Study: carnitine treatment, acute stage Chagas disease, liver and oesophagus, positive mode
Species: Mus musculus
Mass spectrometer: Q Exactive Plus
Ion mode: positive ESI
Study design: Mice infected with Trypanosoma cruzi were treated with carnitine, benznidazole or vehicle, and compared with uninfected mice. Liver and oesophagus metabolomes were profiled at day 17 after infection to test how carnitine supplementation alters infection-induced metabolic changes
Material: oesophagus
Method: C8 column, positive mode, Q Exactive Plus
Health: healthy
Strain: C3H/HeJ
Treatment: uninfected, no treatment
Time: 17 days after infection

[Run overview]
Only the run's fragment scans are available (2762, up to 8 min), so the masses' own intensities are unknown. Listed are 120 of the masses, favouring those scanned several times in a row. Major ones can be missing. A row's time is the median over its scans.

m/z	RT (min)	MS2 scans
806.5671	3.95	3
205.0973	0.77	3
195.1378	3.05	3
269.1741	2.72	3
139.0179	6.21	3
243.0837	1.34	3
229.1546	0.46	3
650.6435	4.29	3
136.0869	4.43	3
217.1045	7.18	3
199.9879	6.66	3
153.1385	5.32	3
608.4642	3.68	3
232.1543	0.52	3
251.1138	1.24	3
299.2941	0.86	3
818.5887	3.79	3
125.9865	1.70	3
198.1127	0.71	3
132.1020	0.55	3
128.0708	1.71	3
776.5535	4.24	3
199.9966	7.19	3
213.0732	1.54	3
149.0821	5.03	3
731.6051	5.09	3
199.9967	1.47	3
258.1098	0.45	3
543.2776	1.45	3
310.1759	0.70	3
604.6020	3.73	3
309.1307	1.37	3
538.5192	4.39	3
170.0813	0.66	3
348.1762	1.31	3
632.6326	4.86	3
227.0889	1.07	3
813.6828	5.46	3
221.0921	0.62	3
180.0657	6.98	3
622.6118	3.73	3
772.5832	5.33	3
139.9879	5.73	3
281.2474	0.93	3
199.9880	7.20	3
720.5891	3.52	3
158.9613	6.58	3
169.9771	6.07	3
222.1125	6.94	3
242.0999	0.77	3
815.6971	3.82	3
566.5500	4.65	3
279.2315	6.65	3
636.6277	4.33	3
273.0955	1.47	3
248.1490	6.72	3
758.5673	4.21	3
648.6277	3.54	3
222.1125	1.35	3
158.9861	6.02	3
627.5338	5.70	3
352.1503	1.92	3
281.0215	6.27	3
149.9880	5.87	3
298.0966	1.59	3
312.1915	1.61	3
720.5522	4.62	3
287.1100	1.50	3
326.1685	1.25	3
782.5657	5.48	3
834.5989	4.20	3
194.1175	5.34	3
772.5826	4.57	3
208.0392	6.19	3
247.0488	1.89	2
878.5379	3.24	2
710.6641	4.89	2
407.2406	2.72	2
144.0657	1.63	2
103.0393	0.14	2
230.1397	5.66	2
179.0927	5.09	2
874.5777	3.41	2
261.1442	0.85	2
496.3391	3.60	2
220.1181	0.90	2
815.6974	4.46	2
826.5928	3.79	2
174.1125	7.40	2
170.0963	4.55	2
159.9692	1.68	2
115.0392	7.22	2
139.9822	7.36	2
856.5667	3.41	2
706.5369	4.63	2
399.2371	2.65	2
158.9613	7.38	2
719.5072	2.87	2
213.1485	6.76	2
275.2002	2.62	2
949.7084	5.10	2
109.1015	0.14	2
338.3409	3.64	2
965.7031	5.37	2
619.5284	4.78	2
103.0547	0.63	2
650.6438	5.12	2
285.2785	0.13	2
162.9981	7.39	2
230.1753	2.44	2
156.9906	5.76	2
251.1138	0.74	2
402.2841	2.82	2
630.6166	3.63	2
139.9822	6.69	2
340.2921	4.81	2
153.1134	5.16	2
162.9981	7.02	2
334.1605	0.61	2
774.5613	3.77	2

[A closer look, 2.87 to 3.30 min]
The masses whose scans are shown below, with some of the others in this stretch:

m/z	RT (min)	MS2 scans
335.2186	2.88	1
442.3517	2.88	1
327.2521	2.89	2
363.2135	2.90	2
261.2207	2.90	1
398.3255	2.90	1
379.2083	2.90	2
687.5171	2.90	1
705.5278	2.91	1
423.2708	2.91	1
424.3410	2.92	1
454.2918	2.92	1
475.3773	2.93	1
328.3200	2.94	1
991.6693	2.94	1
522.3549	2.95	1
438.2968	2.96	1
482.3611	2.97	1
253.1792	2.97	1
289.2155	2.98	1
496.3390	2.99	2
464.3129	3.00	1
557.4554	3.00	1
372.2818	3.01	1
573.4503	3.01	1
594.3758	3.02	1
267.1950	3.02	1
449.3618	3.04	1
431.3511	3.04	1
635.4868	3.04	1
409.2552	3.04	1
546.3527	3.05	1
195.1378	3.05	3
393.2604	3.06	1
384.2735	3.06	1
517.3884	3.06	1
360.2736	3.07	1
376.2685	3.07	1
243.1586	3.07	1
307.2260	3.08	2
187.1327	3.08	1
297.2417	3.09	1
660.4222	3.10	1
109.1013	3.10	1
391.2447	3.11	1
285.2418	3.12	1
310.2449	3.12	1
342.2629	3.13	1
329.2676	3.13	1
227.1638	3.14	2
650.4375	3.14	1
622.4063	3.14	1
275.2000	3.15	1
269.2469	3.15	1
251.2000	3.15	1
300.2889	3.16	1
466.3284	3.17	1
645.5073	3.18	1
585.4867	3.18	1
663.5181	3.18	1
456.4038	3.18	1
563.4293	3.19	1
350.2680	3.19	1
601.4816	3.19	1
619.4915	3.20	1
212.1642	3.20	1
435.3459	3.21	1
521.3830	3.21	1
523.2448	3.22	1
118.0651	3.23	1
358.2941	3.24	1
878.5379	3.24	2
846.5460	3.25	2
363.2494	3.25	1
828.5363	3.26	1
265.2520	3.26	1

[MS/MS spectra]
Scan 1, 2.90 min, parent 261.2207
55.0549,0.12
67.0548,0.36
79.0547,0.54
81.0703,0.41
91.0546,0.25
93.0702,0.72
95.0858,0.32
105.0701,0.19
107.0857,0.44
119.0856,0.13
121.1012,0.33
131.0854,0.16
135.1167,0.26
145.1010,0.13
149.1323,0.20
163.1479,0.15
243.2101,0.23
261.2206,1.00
Composition C18H29O+; not identified further.
Annotated peaks: m/z 55.0549 C4H7+; m/z 67.0548 C5H7+ loss of C13H22O; m/z 79.0547 C6H7+ loss of C12H22O; m/z 81.0703 C6H9+ loss of C12H20O; m/z 91.0546 C7H7+ loss of C11H22O; m/z 93.0702 C7H9+ loss of C11H20O; m/z 95.0858 C7H11+ loss of C11H18O; m/z 105.0701 C8H9+ loss of C10H20O; m/z 107.0857 C8H11+ loss of C10H18O; m/z 119.0856 C9H11+ loss of C9H18O; m/z 131.0854 C10H11+ loss of C8H18O; m/z 135.1167 C10H15+ loss of C8H14O; m/z 145.1010 C11H13+ loss of C7H16O; m/z 149.1323 C11H17+ loss of C7H12O; m/z 163.1479 C12H19+ loss of C6H10O; m/z 243.2101 C18H27+ loss of H2O; m/z 261.2206 C18H29O+ (precursor)

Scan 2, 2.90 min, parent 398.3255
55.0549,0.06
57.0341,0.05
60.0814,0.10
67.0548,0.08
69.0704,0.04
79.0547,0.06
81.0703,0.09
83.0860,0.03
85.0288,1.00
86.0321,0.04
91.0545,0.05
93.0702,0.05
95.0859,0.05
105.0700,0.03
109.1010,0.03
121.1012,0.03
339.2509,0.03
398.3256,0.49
Composition C23H44NO4+; not identified further. Likely class: Fatty Acyls.
Annotated peaks: m/z 55.0549 C4H7+; m/z 57.0341 C3H5O+; m/z 60.0814 C3H10N+; m/z 67.0548 C5H7+; m/z 69.0704 C5H9+; m/z 79.0547 C6H7+; m/z 81.0703 C6H9+; m/z 85.0288 C4H5O2+; m/z 91.0545 C7H7+; m/z 93.0702 C7H9+; m/z 95.0859 C7H11+; m/z 398.3256 C23H44NO4+ (precursor)

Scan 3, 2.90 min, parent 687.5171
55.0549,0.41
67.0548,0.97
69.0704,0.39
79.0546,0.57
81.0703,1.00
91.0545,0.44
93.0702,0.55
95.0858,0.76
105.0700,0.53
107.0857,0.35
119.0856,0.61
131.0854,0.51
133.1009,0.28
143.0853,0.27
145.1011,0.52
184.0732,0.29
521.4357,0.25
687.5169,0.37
By mass alone: 145.1011 C11H13+, 143.0853 C11H11+, 133.1009 C10H13+, 131.0854 C10H11+, 119.0856 C9H11+, 107.0857 C8H11+, 105.0700 C8H9+, 95.0858 C7H11+, 93.0702 C7H9+, 91.0545 C7H7+, 81.0703 C6H9+, 79.0546 C6H7+, 69.0704 C5H9+, 67.0548 C5H7+, 55.0549 C4H7+. Often a marker: 91.0545 (benzyl or tropylium); isomers are possible. Formula: undetermined. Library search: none.

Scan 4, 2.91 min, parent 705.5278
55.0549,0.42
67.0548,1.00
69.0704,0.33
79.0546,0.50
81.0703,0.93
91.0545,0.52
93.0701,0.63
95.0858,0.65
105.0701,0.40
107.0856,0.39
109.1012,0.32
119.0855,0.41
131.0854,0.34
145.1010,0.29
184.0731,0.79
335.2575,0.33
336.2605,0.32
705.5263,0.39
By mass alone: 145.1010 C11H13+, 131.0854 C10H11+, 119.0855 C9H11+, 109.1012 C8H13+, 107.0856 C8H11+, 105.0701 C8H9+, 95.0858 C7H11+, 93.0701 C7H9+, 91.0545 C7H7+, 81.0703 C6H9+, 79.0546 C6H7+, 69.0704 C5H9+, 67.0548 C5H7+, 55.0549 C4H7+. Often a marker: 91.0545 (benzyl or tropylium); isomers are possible. Formula: undetermined. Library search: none.

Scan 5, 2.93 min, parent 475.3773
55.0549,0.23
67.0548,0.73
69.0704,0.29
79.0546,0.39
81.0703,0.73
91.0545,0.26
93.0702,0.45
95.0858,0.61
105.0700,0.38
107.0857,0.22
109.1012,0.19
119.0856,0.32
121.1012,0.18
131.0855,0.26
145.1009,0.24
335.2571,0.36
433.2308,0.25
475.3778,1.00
Best ion formula, uncertain: C30H51O4+.
Annotated peaks: m/z 55.0549 C4H7+; m/z 67.0548 C5H7+; m/z 69.0704 C5H9+; m/z 79.0546 C6H7+; m/z 81.0703 C6H9+; m/z 91.0545 C7H7+; m/z 93.0702 C7H9+; m/z 95.0858 C7H11+; m/z 105.0700 C8H9+; m/z 107.0857 C8H11+; m/z 109.1012 C8H13+; m/z 119.0856 C9H11+; m/z 131.0855 C10H11+; m/z 145.1009 C11H13+; m/z 475.3778 C30H51O4+ (precursor)

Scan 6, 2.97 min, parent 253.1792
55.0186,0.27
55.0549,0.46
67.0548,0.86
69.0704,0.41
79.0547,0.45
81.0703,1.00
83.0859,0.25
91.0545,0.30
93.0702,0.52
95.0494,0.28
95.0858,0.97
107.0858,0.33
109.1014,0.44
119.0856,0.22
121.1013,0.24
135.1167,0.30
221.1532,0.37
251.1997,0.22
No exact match. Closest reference: FA 18:3;O ([M+H]+ 295.2268), shifted by -42.0470 (-C3H6). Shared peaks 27, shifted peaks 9. Ion C15H25O3+, neutral C15H24O3. Reads as C3H6 fewer (shorter chain). Treat the relationship as a lead only.
Annotated peaks: m/z 55.0186 C3H3O+ loss of C12H22O2; m/z 55.0549 C4H7+ loss of C11H18O3; m/z 67.0548 C5H7+ loss of C10H18O3; m/z 69.0704 C5H9+ loss of C10H16O3; m/z 79.0547 C6H7+ loss of C9H18O3; m/z 81.0703 C6H9+ loss of C9H16O3; m/z 83.0859 C6H11+ loss of C9H14O3; m/z 91.0545 C7H7+ loss of C8H18O3; m/z 93.0702 C7H9+ loss of C8H16O3; m/z 95.0494 C6H7O+ loss of C9H18O2; m/z 95.0858 C7H11+ loss of C8H14O3; m/z 107.0858 C8H11+ loss of C7H14O3; m/z 109.1014 C8H13+ loss of C7H12O3; m/z 119.0856 C9H11+ loss of C6H14O3; m/z 135.1167 C10H15+ loss of C5H10O3

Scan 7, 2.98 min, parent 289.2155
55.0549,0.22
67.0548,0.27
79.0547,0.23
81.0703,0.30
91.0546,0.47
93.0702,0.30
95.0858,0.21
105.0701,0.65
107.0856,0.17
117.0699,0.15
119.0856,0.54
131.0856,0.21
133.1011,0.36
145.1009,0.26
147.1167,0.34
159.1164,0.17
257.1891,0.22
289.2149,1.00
Formula C19H28O2 ([M+H]+), rings plus double bonds: 6. No structure assigned.
Annotated peaks: m/z 55.0549 C4H7+; m/z 67.0548 C5H7+; m/z 79.0547 C6H7+; m/z 81.0703 C6H9+; m/z 91.0546 C7H7+ loss of C12H22O2; m/z 93.0702 C7H9+ loss of C12H20O2; m/z 95.0858 C7H11+ loss of C12H18O2; m/z 105.0701 C8H9+ loss of C11H20O2; m/z 107.0856 C8H11+ loss of C11H18O2; m/z 117.0699 C9H9+ loss of C10H20O2; m/z 119.0856 C9H11+ loss of C10H18O2; m/z 131.0856 C10H11+ loss of C9H18O2; m/z 133.1011 C10H13+ loss of C9H16O2; m/z 145.1009 C11H13+ loss of C8H16O2; m/z 147.1167 C11H15+ loss of C8H14O2; m/z 159.1164 C12H15+ loss of C7H14O2; m/z 289.2149 C19H29O2+ (precursor)

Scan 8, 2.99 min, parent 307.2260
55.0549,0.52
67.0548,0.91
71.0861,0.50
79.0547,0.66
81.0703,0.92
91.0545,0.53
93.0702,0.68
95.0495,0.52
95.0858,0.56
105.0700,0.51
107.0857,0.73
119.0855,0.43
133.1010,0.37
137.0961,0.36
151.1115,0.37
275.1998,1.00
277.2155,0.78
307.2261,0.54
Composition C19H31O3+; not identified further.
Annotated peaks: m/z 55.0549 C4H7+; m/z 67.0548 C5H7+; m/z 71.0861 C5H11+; m/z 79.0547 C6H7+; m/z 81.0703 C6H9+; m/z 91.0545 C7H7+; m/z 93.0702 C7H9+; m/z 95.0495 C6H7O+; m/z 95.0858 C7H11+; m/z 105.0700 C8H9+; m/z 107.0857 C8H11+; m/z 119.0855 C9H11+ loss of C10H20O3; m/z 133.1010 C10H13+ loss of C9H18O3; m/z 137.0961 C9H13O+ loss of C10H18O2; m/z 151.1115 C10H15O+ loss of C9H16O2; m/z 277.2155 C18H29O2+ loss of CH2O; m/z 307.2261 C19H31O3+ (precursor)

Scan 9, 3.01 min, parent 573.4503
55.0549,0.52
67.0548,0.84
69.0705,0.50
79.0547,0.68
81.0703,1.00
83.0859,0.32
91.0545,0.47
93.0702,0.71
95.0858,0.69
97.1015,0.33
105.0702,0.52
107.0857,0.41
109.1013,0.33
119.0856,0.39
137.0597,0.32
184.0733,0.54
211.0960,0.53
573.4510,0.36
Level 4: C36H61O5+.
Annotated peaks: m/z 55.0549 C4H7+; m/z 67.0548 C5H7+; m/z 69.0705 C5H9+; m/z 79.0547 C6H7+; m/z 81.0703 C6H9+; m/z 83.0859 C6H11+; m/z 91.0545 C7H7+; m/z 93.0702 C7H9+; m/z 95.0858 C7H11+; m/z 97.1015 C7H13+; m/z 105.0702 C8H9+; m/z 107.0857 C8H11+; m/z 109.1013 C8H13+; m/z 119.0856 C9H11+; m/z 137.0597 C8H9O2+; m/z 211.0960 C11H15O4+; m/z 573.4510 C36H61O5+ (precursor)

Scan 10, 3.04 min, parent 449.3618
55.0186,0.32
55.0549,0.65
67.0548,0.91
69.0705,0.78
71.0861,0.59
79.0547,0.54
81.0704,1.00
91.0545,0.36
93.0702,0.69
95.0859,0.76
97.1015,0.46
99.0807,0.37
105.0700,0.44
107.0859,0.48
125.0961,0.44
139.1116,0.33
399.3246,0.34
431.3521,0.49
Best ion formula, uncertain: C28H49O4+.
Annotated peaks: m/z 55.0186 C3H3O+; m/z 55.0549 C4H7+; m/z 67.0548 C5H7+; m/z 69.0705 C5H9+; m/z 71.0861 C5H11+; m/z 79.0547 C6H7+; m/z 81.0704 C6H9+; m/z 91.0545 C7H7+; m/z 93.0702 C7H9+; m/z 95.0859 C7H11+; m/z 97.1015 C7H13+; m/z 99.0807 C6H11O+; m/z 105.0700 C8H9+; m/z 107.0859 C8H11+; m/z 125.0961 C8H13O+; m/z 139.1116 C9H15O+; m/z 431.3521 C28H47O3+ loss of H2O

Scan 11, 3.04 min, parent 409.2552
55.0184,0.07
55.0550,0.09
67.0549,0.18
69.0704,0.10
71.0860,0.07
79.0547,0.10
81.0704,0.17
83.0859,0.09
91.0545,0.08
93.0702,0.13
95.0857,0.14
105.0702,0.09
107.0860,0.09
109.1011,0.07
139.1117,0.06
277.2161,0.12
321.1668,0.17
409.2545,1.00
Best ion formula, uncertain: C21H38NaO6+. Another ion of the same compound would help confirm this.
Annotated peaks: m/z 55.0184 C3H3O+; m/z 55.0550 C4H7+; m/z 67.0549 C5H7+; m/z 69.0704 C5H9+; m/z 71.0860 C5H11+; m/z 79.0547 C6H7+; m/z 81.0704 C6H9+; m/z 83.0859 C6H11+; m/z 91.0545 C7H7+; m/z 93.0702 C7H9+; m/z 95.0857 C7H11+; m/z 105.0702 C8H9+; m/z 107.0860 C8H11+; m/z 109.1011 C8H13+; m/z 139.1117 C9H15O+; m/z 277.2161 C18H29O2+; m/z 321.1668 C16H26NaO5+ loss of C5H12O; m/z 409.2545 C21H38NaO6+ (precursor)

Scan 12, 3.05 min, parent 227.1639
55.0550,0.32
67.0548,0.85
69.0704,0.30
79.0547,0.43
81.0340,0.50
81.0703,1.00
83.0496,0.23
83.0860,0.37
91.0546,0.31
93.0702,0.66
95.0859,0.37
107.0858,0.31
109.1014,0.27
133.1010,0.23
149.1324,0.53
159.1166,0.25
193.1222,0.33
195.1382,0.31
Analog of FA 18:3;O; mass difference -68.0626, -C5H8. (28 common, 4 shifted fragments) Formula C13H22O3, [M+H]+. The link is tentative.
Annotated peaks: m/z 55.0550 C4H7+ loss of C9H16O3; m/z 67.0548 C5H7+ loss of C8H16O3; m/z 69.0704 C5H9+ loss of C8H14O3; m/z 79.0547 C6H7+ loss of C7H16O3; m/z 81.0340 C5H5O+ loss of C8H18O2; m/z 81.0703 C6H9+ loss of C7H14O3; m/z 83.0496 C5H7O+ loss of C8H16O2; m/z 83.0860 C6H11+ loss of C7H12O3; m/z 91.0546 C7H7+; m/z 93.0702 C7H9+ loss of C6H14O3; m/z 95.0859 C7H11+ loss of C6H12O3; m/z 107.0858 C8H11+ loss of C5H12O3; m/z 109.1014 C8H13+ loss of C5H10O3; m/z 133.1010 C10H13+; m/z 149.1324 C11H17+ loss of C2H6O3

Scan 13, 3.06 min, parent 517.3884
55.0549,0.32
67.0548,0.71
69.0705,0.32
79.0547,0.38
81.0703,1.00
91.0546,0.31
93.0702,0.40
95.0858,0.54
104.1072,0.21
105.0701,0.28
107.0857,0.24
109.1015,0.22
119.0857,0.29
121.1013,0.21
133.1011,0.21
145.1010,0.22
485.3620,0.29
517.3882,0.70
Composition C32H53O5+; not identified further.
Annotated peaks: m/z 55.0549 C4H7+; m/z 67.0548 C5H7+; m/z 69.0705 C5H9+; m/z 79.0547 C6H7+; m/z 81.0703 C6H9+; m/z 91.0546 C7H7+; m/z 93.0702 C7H9+; m/z 95.0858 C7H11+; m/z 105.0701 C8H9+; m/z 107.0857 C8H11+; m/z 109.1015 C8H13+; m/z 119.0857 C9H11+; m/z 133.1011 C10H13+; m/z 145.1010 C11H13+; m/z 485.3620 C31H49O4+ loss of CH4O; m/z 517.3882 C32H53O5+ (precursor)

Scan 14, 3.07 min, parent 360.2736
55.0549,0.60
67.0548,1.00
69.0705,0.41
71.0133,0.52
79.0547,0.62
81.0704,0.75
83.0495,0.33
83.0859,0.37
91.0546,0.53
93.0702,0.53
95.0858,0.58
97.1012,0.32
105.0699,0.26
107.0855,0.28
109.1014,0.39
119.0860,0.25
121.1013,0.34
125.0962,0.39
Composition C19H38NO5+; not identified further.
Annotated peaks: m/z 55.0549 C4H7+; m/z 67.0548 C5H7+; m/z 69.0705 C5H9+; m/z 71.0133 C3H3O2+; m/z 79.0547 C6H7+; m/z 81.0704 C6H9+; m/z 83.0495 C5H7O+; m/z 83.0859 C6H11+; m/z 91.0546 C7H7+; m/z 93.0702 C7H9+; m/z 95.0858 C7H11+; m/z 97.1012 C7H13+; m/z 105.0699 C8H9+; m/z 107.0855 C8H11+; m/z 109.1014 C8H13+; m/z 119.0860 C9H11+; m/z 125.0962 C8H13O+

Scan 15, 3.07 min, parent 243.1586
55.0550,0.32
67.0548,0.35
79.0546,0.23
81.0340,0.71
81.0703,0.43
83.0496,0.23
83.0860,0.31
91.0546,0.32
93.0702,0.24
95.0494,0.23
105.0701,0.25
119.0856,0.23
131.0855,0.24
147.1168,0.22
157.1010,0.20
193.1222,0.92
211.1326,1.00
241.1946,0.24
Ion C13H23O4+, likely [M+H]+ of C13H22O4; structure open.
Annotated peaks: m/z 55.0550 C4H7+ loss of C9H16O4; m/z 67.0548 C5H7+ loss of C8H16O4; m/z 79.0546 C6H7+ loss of C7H16O4; m/z 81.0340 C5H5O+ loss of C8H18O3; m/z 81.0703 C6H9+ loss of C7H14O4; m/z 83.0496 C5H7O+ loss of C8H16O3; m/z 83.0860 C6H11+ loss of C7H12O4; m/z 91.0546 C7H7+; m/z 93.0702 C7H9+ loss of C6H14O4; m/z 95.0494 C6H7O+ loss of C7H16O3; m/z 105.0701 C8H9+; m/z 119.0856 C9H11+; m/z 131.0855 C10H11+; m/z 147.1168 C11H15+; m/z 157.1010 C12H13+; m/z 193.1222 C12H17O2+; m/z 211.1326 C12H19O3+ loss of CH4O

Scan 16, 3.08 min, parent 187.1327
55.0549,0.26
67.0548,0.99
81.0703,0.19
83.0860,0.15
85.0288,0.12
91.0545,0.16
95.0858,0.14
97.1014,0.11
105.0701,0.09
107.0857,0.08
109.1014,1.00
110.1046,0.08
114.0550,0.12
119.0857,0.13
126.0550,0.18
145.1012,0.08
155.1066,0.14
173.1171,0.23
Ion C10H19O3+, likely [M+H]+ of C10H18O3; structure open.
Structure candidates for C10H18O3 [M+H]+, most likely first: Methyl 9-oxononanoate, COC(=O)CCCCCCCC=O 17%; something else 83%
Annotated peaks: m/z 55.0549 C4H7+ loss of C6H12O3; m/z 67.0548 C5H7+ loss of C5H12O3; m/z 81.0703 C6H9+ loss of C4H10O3; m/z 83.0860 C6H11+ loss of C4H8O3; m/z 85.0288 C4H5O2+ loss of C6H14O; m/z 91.0545 C7H7+; m/z 95.0858 C7H11+ loss of C3H8O3; m/z 97.1014 C7H13+ loss of C3H6O3; m/z 105.0701 C8H9+; m/z 107.0857 C8H11+; m/z 109.1014 C8H13+ loss of C2H6O3; m/z 119.0857 C9H11+; m/z 155.1066 C9H15O2+ loss of CH4O; m/z 173.1171 C9H17O3+ loss of CH2

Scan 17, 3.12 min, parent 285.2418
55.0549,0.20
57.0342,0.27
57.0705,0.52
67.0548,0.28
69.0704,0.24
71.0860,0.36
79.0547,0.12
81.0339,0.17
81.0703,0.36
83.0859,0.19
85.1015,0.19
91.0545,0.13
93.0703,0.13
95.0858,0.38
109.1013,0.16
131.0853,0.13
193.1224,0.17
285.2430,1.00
Composition C17H33O3+; not identified further.
Annotated peaks: m/z 55.0549 C4H7+; m/z 57.0342 C3H5O+; m/z 57.0705 C4H9+; m/z 67.0548 C5H7+; m/z 69.0704 C5H9+; m/z 71.0860 C5H11+; m/z 79.0547 C6H7+; m/z 81.0339 C5H5O+; m/z 81.0703 C6H9+; m/z 83.0859 C6H11+; m/z 85.1015 C6H13+; m/z 91.0545 C7H7+; m/z 93.0703 C7H9+; m/z 95.0858 C7H11+ loss of C10H22O3; m/z 109.1013 C8H13+ loss of C9H20O3; m/z 131.0853 C10H11+; m/z 285.2430 C17H33O3+ (precursor)

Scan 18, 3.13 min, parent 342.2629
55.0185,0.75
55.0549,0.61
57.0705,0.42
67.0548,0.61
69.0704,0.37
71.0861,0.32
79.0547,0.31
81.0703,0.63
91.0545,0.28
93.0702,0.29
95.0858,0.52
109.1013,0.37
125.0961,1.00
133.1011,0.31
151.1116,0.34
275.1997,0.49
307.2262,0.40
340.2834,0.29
Ion C19H36NO4+, likely [M+NH4]+ of C19H32O4; structure open.
Structure candidates for C19H32O4 [M+NH4]+, most likely first: methyl 9-oxo-11-(3-pentyloxiran-2-ylidene)undecanoate, CCCCCC1OC1=CCC(=O)CCCCCCCC(=O)OC 6%; something else 94%
Annotated peaks: m/z 55.0185 C3H3O+; m/z 55.0549 C4H7+; m/z 57.0705 C4H9+; m/z 67.0548 C5H7+; m/z 69.0704 C5H9+; m/z 71.0861 C5H11+; m/z 79.0547 C6H7+; m/z 81.0703 C6H9+; m/z 91.0545 C7H7+; m/z 93.0702 C7H9+; m/z 95.0858 C7H11+; m/z 109.1013 C8H13+; m/z 125.0961 C8H13O+; m/z 133.1011 C10H13+; m/z 151.1116 C10H15O+ loss of C9H21NO3; m/z 307.2262 C19H31O3+ loss of H2O + NH3

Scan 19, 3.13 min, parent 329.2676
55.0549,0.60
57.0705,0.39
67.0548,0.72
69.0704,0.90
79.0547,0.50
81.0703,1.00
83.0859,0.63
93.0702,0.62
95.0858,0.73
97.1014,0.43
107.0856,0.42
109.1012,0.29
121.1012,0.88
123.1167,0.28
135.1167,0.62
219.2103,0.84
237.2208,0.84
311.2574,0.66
Lipid MG 16:1 (C19H36O4, [M+H]+); chains and positions are not fixed.
Annotated peaks: m/z 55.0549 C4H7+; m/z 57.0705 C4H9+; m/z 67.0548 C5H7+; m/z 69.0704 C5H9+; m/z 79.0547 C6H7+; m/z 81.0703 C6H9+; m/z 83.0859 C6H11+; m/z 93.0702 C7H9+; m/z 95.0858 C7H11+; m/z 97.1014 C7H13+; m/z 107.0856 C8H11+; m/z 109.1012 C8H13+; m/z 123.1167 C9H15+; m/z 135.1167 C10H15+; m/z 219.2103 C16H27+; m/z 237.2208 C16H29O+ loss of C3H8O3; m/z 311.2574 C19H35O3+ loss of H2O

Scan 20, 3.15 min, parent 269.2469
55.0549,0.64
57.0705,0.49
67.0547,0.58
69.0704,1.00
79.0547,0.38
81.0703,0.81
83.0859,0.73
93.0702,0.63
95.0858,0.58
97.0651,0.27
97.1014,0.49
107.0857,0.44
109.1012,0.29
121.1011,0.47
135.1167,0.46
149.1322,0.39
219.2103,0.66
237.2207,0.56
Composition C17H33O2+; not identified further. Likely class: Fatty Acyls.
Structure candidates for C17H34O3 [M+H-H2O]+, most likely first: methyl 7-hydroxyhexadecanoate, CCCCCCCCCC(O)CCCCCC(=O)OC 7%; methyl 10-hydroxyhexadecanoate, CCCCCCC(O)CCCCCCCCC(=O)OC 7%; methyl 8-hydroxyhexadecanoate, CCCCCCCCC(O)CCCCCCC(=O)OC 6%; methyl 6-hydroxyhexadecanoate, CCCCCCCCCCC(O)CCCCC(=O)OC 5%; methyl 9-hydroxyhexadecanoate, CCCCCCCC(O)CCCCCCCC(=O)OC 3%; something else 72%
Annotated peaks: m/z 55.0549 C4H7+; m/z 57.0705 C4H9+; m/z 67.0547 C5H7+; m/z 69.0704 C5H9+; m/z 79.0547 C6H7+; m/z 81.0703 C6H9+ loss of C11H24O2; m/z 83.0859 C6H11+ loss of C11H22O2; m/z 93.0702 C7H9+; m/z 95.0858 C7H11+ loss of C10H22O2; m/z 97.0651 C6H9O+ loss of C11H24O; m/z 97.1014 C7H13+ loss of C10H20O2; m/z 107.0857 C8H11+; m/z 109.1012 C8H13+ loss of C9H20O2; m/z 135.1167 C10H15+; m/z 219.2103 C16H27+; m/z 237.2207 C16H29O+ loss of CH4O

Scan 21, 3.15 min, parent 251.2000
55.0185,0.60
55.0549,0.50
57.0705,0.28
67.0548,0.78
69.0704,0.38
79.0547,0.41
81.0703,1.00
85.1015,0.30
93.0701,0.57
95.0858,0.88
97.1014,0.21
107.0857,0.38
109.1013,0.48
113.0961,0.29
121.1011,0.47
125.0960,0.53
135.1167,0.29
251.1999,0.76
Composition C16H27O2+; not identified further.
Annotated peaks: m/z 55.0185 C3H3O+ loss of C13H24O; m/z 55.0549 C4H7+ loss of C12H20O2; m/z 57.0705 C4H9+ loss of C12H18O2; m/z 67.0548 C5H7+ loss of C11H20O2; m/z 69.0704 C5H9+ loss of C11H18O2; m/z 79.0547 C6H7+ loss of C10H20O2; m/z 81.0703 C6H9+ loss of C10H18O2; m/z 85.1015 C6H13+ loss of C10H14O2; m/z 93.0701 C7H9+ loss of C9H18O2; m/z 95.0858 C7H11+ loss of C9H16O2; m/z 97.1014 C7H13+ loss of C9H14O2; m/z 107.0857 C8H11+ loss of C8H16O2; m/z 109.1013 C8H13+ loss of C8H14O2; m/z 113.0961 C7H13O+ loss of C9H14O; m/z 125.0960 C8H13O+ loss of C8H14O; m/z 135.1167 C10H15+ loss of C6H12O2; m/z 251.1999 C16H27O2+ (precursor)

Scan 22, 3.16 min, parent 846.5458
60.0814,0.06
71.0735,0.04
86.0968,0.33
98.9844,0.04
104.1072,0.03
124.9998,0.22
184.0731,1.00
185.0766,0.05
Tentatively the lipid PC 36:4;O4 (C44H80NO12P, [M+H]+).
Annotated peaks: m/z 60.0814 C3H10N+; m/z 86.0968 C5H12N+; m/z 98.9844 H4O4P+; m/z 124.9998 C2H6O4P+; m/z 184.0731 C5H15NO4P+

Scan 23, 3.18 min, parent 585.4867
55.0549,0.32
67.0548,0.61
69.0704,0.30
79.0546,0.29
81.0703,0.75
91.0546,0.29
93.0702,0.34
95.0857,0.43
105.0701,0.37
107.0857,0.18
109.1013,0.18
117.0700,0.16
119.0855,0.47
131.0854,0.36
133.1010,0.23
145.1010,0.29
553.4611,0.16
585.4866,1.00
Composition C38H65O4+; not identified further.
Annotated peaks: m/z 55.0549 C4H7+; m/z 67.0548 C5H7+; m/z 69.0704 C5H9+; m/z 79.0546 C6H7+; m/z 81.0703 C6H9+; m/z 91.0546 C7H7+; m/z 93.0702 C7H9+; m/z 95.0857 C7H11+; m/z 105.0701 C8H9+; m/z 107.0857 C8H11+; m/z 109.1013 C8H13+; m/z 117.0700 C9H9+; m/z 119.0855 C9H11+; m/z 131.0854 C10H11+; m/z 133.1010 C10H13+; m/z 145.1010 C11H13+; m/z 553.4611 C37H61O3+ loss of CH4O; m/z 585.4866 C38H65O4+ (precursor)

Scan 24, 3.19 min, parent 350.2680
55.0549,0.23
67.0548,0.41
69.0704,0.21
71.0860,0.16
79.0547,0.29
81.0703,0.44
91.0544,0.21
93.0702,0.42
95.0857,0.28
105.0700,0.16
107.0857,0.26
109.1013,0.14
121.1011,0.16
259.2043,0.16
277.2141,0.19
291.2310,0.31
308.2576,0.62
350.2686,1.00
Composition C21H36NO3+; not identified further.
Annotated peaks: m/z 55.0549 C4H7+; m/z 67.0548 C5H7+; m/z 69.0704 C5H9+; m/z 71.0860 C5H11+; m/z 79.0547 C6H7+; m/z 81.0703 C6H9+; m/z 91.0544 C7H7+; m/z 93.0702 C7H9+; m/z 95.0857 C7H11+; m/z 105.0700 C8H9+; m/z 107.0857 C8H11+; m/z 109.1013 C8H13+; m/z 308.2576 C19H34NO2+ loss of C2H2O; m/z 350.2686 C21H36NO3+ (precursor)

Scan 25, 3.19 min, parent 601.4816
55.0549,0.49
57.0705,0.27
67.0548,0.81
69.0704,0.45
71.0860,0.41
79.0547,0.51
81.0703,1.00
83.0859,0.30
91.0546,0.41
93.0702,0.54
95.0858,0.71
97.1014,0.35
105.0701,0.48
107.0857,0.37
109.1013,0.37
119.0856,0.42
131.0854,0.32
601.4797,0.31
Precursor ion composition C38H65O5+; no structure assigned.
Annotated peaks: m/z 55.0549 C4H7+; m/z 57.0705 C4H9+; m/z 67.0548 C5H7+; m/z 69.0704 C5H9+; m/z 71.0860 C5H11+; m/z 79.0547 C6H7+; m/z 81.0703 C6H9+; m/z 83.0859 C6H11+; m/z 91.0546 C7H7+; m/z 93.0702 C7H9+; m/z 95.0858 C7H11+; m/z 97.1014 C7H13+; m/z 105.0701 C8H9+; m/z 107.0857 C8H11+; m/z 109.1013 C8H13+; m/z 119.0856 C9H11+; m/z 131.0854 C10H11+; m/z 601.4797 C38H65O5+ (precursor)

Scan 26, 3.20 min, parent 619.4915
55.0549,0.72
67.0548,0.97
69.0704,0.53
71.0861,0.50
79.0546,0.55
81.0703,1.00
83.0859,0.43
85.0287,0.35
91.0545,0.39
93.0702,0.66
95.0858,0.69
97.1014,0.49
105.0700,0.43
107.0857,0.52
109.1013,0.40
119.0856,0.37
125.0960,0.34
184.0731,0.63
Formula only (level 4): C38H66O6, [M+H]+.
Annotated peaks: m/z 55.0549 C4H7+; m/z 67.0548 C5H7+; m/z 69.0704 C5H9+; m/z 71.0861 C5H11+; m/z 79.0546 C6H7+; m/z 81.0703 C6H9+; m/z 83.0859 C6H11+; m/z 85.0287 C4H5O2+; m/z 91.0545 C7H7+; m/z 93.0702 C7H9+; m/z 95.0858 C7H11+; m/z 97.1014 C7H13+; m/z 105.0700 C8H9+; m/z 107.0857 C8H11+; m/z 109.1013 C8H13+; m/z 119.0856 C9H11+; m/z 125.0960 C8H13O+

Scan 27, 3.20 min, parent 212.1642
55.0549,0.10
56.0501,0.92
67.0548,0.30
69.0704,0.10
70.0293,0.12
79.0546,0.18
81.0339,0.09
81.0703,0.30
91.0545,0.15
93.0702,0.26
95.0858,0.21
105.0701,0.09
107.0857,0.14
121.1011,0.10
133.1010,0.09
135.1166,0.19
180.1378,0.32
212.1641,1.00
Composition C12H22NO2+; not identified further.
Annotated peaks: m/z 55.0549 C4H7+ loss of C8H15NO2; m/z 56.0501 C3H6N+ loss of C9H16O2; m/z 67.0548 C5H7+ loss of C7H15NO2; m/z 69.0704 C5H9+ loss of C7H13NO2; m/z 70.0293 C3H4NO+ loss of C9H18O; m/z 79.0546 C6H7+ loss of C6H15NO2; m/z 81.0339 C5H5O+ loss of C7H17NO; m/z 81.0703 C6H9+ loss of C6H13NO2; m/z 91.0545 C7H7+; m/z 93.0702 C7H9+ loss of C5H13NO2; m/z 95.0858 C7H11+ loss of C5H11NO2; m/z 105.0701 C8H9+; m/z 107.0857 C8H11+ loss of C4H11NO2; m/z 133.1010 C10H13+; m/z 135.1166 C10H15+ loss of C2H7NO2; m/z 180.1378 C11H18NO+ loss of CH4O; m/z 212.1641 C12H22NO2+ (precursor)

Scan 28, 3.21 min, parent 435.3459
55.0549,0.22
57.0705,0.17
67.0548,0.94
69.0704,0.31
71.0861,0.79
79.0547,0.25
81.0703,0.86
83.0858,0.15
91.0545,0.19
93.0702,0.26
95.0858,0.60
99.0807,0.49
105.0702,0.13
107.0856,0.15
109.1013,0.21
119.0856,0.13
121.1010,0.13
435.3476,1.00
Composition C27H47O4+; not identified further.
Annotated peaks: m/z 55.0549 C4H7+; m/z 57.0705 C4H9+; m/z 67.0548 C5H7+; m/z 69.0704 C5H9+; m/z 71.0861 C5H11+; m/z 79.0547 C6H7+; m/z 81.0703 C6H9+; m/z 83.0858 C6H11+; m/z 91.0545 C7H7+; m/z 93.0702 C7H9+; m/z 95.0858 C7H11+; m/z 99.0807 C6H11O+; m/z 105.0702 C8H9+; m/z 107.0856 C8H11+; m/z 109.1013 C8H13+; m/z 119.0856 C9H11+; m/z 435.3476 C27H47O4+ (precursor)

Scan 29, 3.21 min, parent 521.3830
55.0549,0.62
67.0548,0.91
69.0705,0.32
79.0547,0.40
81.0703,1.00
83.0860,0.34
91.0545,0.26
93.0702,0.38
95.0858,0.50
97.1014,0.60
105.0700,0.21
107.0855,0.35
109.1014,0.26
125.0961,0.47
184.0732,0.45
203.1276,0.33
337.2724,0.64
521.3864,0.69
By mass alone: 125.0961 C8H13O+, 109.1014 C8H13+, 107.0855 C8H11+, 105.0700 C8H9+, 97.1014 C7H13+, 95.0858 C7H11+, 93.0702 C7H9+, 91.0545 C7H7+, 83.0860 C6H11+, 81.0703 C6H9+, 79.0547 C6H7+, 69.0705 C5H9+, 67.0548 C5H7+, 55.0549 C4H7+. Often a marker: 91.0545 (benzyl or tropylium); isomers are possible. Formula: undetermined. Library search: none.

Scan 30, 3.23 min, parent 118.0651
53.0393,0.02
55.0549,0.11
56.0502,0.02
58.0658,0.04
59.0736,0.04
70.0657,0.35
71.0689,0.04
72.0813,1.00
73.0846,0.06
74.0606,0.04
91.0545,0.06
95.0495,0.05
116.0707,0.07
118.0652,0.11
Composition C8H8N+; not identified further. Much of the strong signal is not assigned to this ion.

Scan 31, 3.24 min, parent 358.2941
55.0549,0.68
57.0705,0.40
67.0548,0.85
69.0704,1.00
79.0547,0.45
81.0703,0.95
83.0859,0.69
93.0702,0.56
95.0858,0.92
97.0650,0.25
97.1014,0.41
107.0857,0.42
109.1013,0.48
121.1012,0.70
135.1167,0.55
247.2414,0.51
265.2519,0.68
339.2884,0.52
Best ion formula, uncertain: C20H40NO4+.
Annotated peaks: m/z 55.0549 C4H7+; m/z 57.0705 C4H9+; m/z 67.0548 C5H7+; m/z 69.0704 C5H9+; m/z 79.0547 C6H7+; m/z 81.0703 C6H9+; m/z 83.0859 C6H11+; m/z 93.0702 C7H9+; m/z 95.0858 C7H11+; m/z 97.0650 C6H9O+; m/z 97.1014 C7H13+; m/z 107.0857 C8H11+; m/z 109.1013 C8H13+; m/z 135.1167 C10H15+; m/z 247.2414 C18H31+; m/z 265.2519 C18H33O+ loss of C2H7NO3

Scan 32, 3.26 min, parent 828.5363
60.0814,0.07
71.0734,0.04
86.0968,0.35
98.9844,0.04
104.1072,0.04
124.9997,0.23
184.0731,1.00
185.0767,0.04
Appears at about the same time as scan 22, and together they fit one molecule, C44H80NO12P, as [M+H]+ there and [M+H-H2O]+ here. Going by this scan only: Composition C42H80NNaO11P+; not identified further. Likely class: Glycerophospholipids. Another ion of the same compound would help confirm this.
Annotated peaks: m/z 60.0814 C3H10N+; m/z 86.0968 C5H12N+

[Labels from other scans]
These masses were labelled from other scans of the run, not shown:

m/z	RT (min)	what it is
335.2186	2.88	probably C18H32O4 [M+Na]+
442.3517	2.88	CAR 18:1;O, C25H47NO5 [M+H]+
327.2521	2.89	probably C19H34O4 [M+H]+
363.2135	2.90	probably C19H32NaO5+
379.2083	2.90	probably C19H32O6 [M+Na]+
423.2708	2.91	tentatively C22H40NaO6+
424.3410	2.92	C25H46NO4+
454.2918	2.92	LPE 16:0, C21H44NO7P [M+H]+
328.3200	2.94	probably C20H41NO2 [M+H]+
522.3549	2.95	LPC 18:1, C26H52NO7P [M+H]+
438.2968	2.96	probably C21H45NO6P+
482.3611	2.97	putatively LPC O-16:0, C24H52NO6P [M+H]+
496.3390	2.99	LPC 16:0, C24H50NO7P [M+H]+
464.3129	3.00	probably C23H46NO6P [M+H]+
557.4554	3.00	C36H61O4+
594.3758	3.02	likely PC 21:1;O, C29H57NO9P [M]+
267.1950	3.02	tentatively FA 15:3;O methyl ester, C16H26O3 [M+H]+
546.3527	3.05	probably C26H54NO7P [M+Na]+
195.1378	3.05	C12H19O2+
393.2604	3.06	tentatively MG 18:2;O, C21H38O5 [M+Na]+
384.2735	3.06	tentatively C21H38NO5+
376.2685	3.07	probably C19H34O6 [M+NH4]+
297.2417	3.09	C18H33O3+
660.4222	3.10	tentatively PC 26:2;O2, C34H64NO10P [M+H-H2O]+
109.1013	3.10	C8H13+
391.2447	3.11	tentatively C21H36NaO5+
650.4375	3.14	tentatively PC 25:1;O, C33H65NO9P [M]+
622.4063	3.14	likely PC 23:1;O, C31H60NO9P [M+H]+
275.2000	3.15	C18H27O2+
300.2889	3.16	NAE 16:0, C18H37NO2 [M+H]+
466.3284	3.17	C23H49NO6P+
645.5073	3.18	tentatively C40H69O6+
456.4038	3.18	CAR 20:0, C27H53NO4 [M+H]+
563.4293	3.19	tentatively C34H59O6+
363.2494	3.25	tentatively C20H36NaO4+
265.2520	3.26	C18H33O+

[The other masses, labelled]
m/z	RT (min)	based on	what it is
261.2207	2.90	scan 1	C18H29O+
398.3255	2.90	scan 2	C23H44NO4+
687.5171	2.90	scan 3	no label
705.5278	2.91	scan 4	no label
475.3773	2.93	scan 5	tentatively C30H51O4+
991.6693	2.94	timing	probably [2M+H]+ of the molecule that gives 496.3390 (LPC 16:0)
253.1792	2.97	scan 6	probably C15H24O3 [M+H]+
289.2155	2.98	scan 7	probably C19H28O2 [M+H]+
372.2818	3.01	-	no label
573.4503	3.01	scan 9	C36H61O5+
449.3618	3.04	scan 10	tentatively C28H49O4+
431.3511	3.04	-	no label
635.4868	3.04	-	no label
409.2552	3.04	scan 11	tentatively C21H38NaO6+
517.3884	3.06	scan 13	C32H53O5+
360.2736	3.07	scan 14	C19H38NO5+
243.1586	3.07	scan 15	probably C13H22O4 [M+H]+
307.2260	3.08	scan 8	C19H31O3+
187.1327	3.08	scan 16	probably C10H18O3 [M+H]+
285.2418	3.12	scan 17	C17H33O3+
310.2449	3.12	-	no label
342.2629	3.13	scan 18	probably C19H32O4 [M+NH4]+
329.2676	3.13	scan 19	MG 16:1, C19H36O4 [M+H]+
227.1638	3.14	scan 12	probably C13H22O3 [M+H]+
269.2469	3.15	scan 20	C17H33O2+
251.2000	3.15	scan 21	C16H27O2+
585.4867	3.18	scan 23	C38H65O4+
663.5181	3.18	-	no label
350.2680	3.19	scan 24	C21H36NO3+
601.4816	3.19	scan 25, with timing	probably [M+H-H2O]+ of the molecule that gives 619.4915 (C38H66O6)
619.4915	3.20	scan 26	probably C38H66O6 [M+H]+
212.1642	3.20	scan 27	C12H22NO2+
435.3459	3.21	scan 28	C27H47O4+
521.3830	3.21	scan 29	no label
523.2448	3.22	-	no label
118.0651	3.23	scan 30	probably C8H8N+ (the spectrum may be mixed)
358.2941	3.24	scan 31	tentatively C20H40NO4+
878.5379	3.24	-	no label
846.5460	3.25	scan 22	tentatively PC 36:4;O4, C44H80NO12P [M+H]+
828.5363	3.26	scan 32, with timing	probably C42H80NNaO11P+, though it may just be [M+H-H2O]+ of the molecule that gives 846.5460 (tentatively PC 36:4;O4)

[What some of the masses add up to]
- At 2.99 min, 2 masses probably come from one molecule, LPC 16:0 (C24H50NO7P): 496.3390 [M+H]+ and 991.6693 [2M+H]+.
- At 3.20 min, 2 masses probably come from one molecule, C38H66O6: 619.4915 [M+H]+ and 601.4816 [M+H-H2O]+.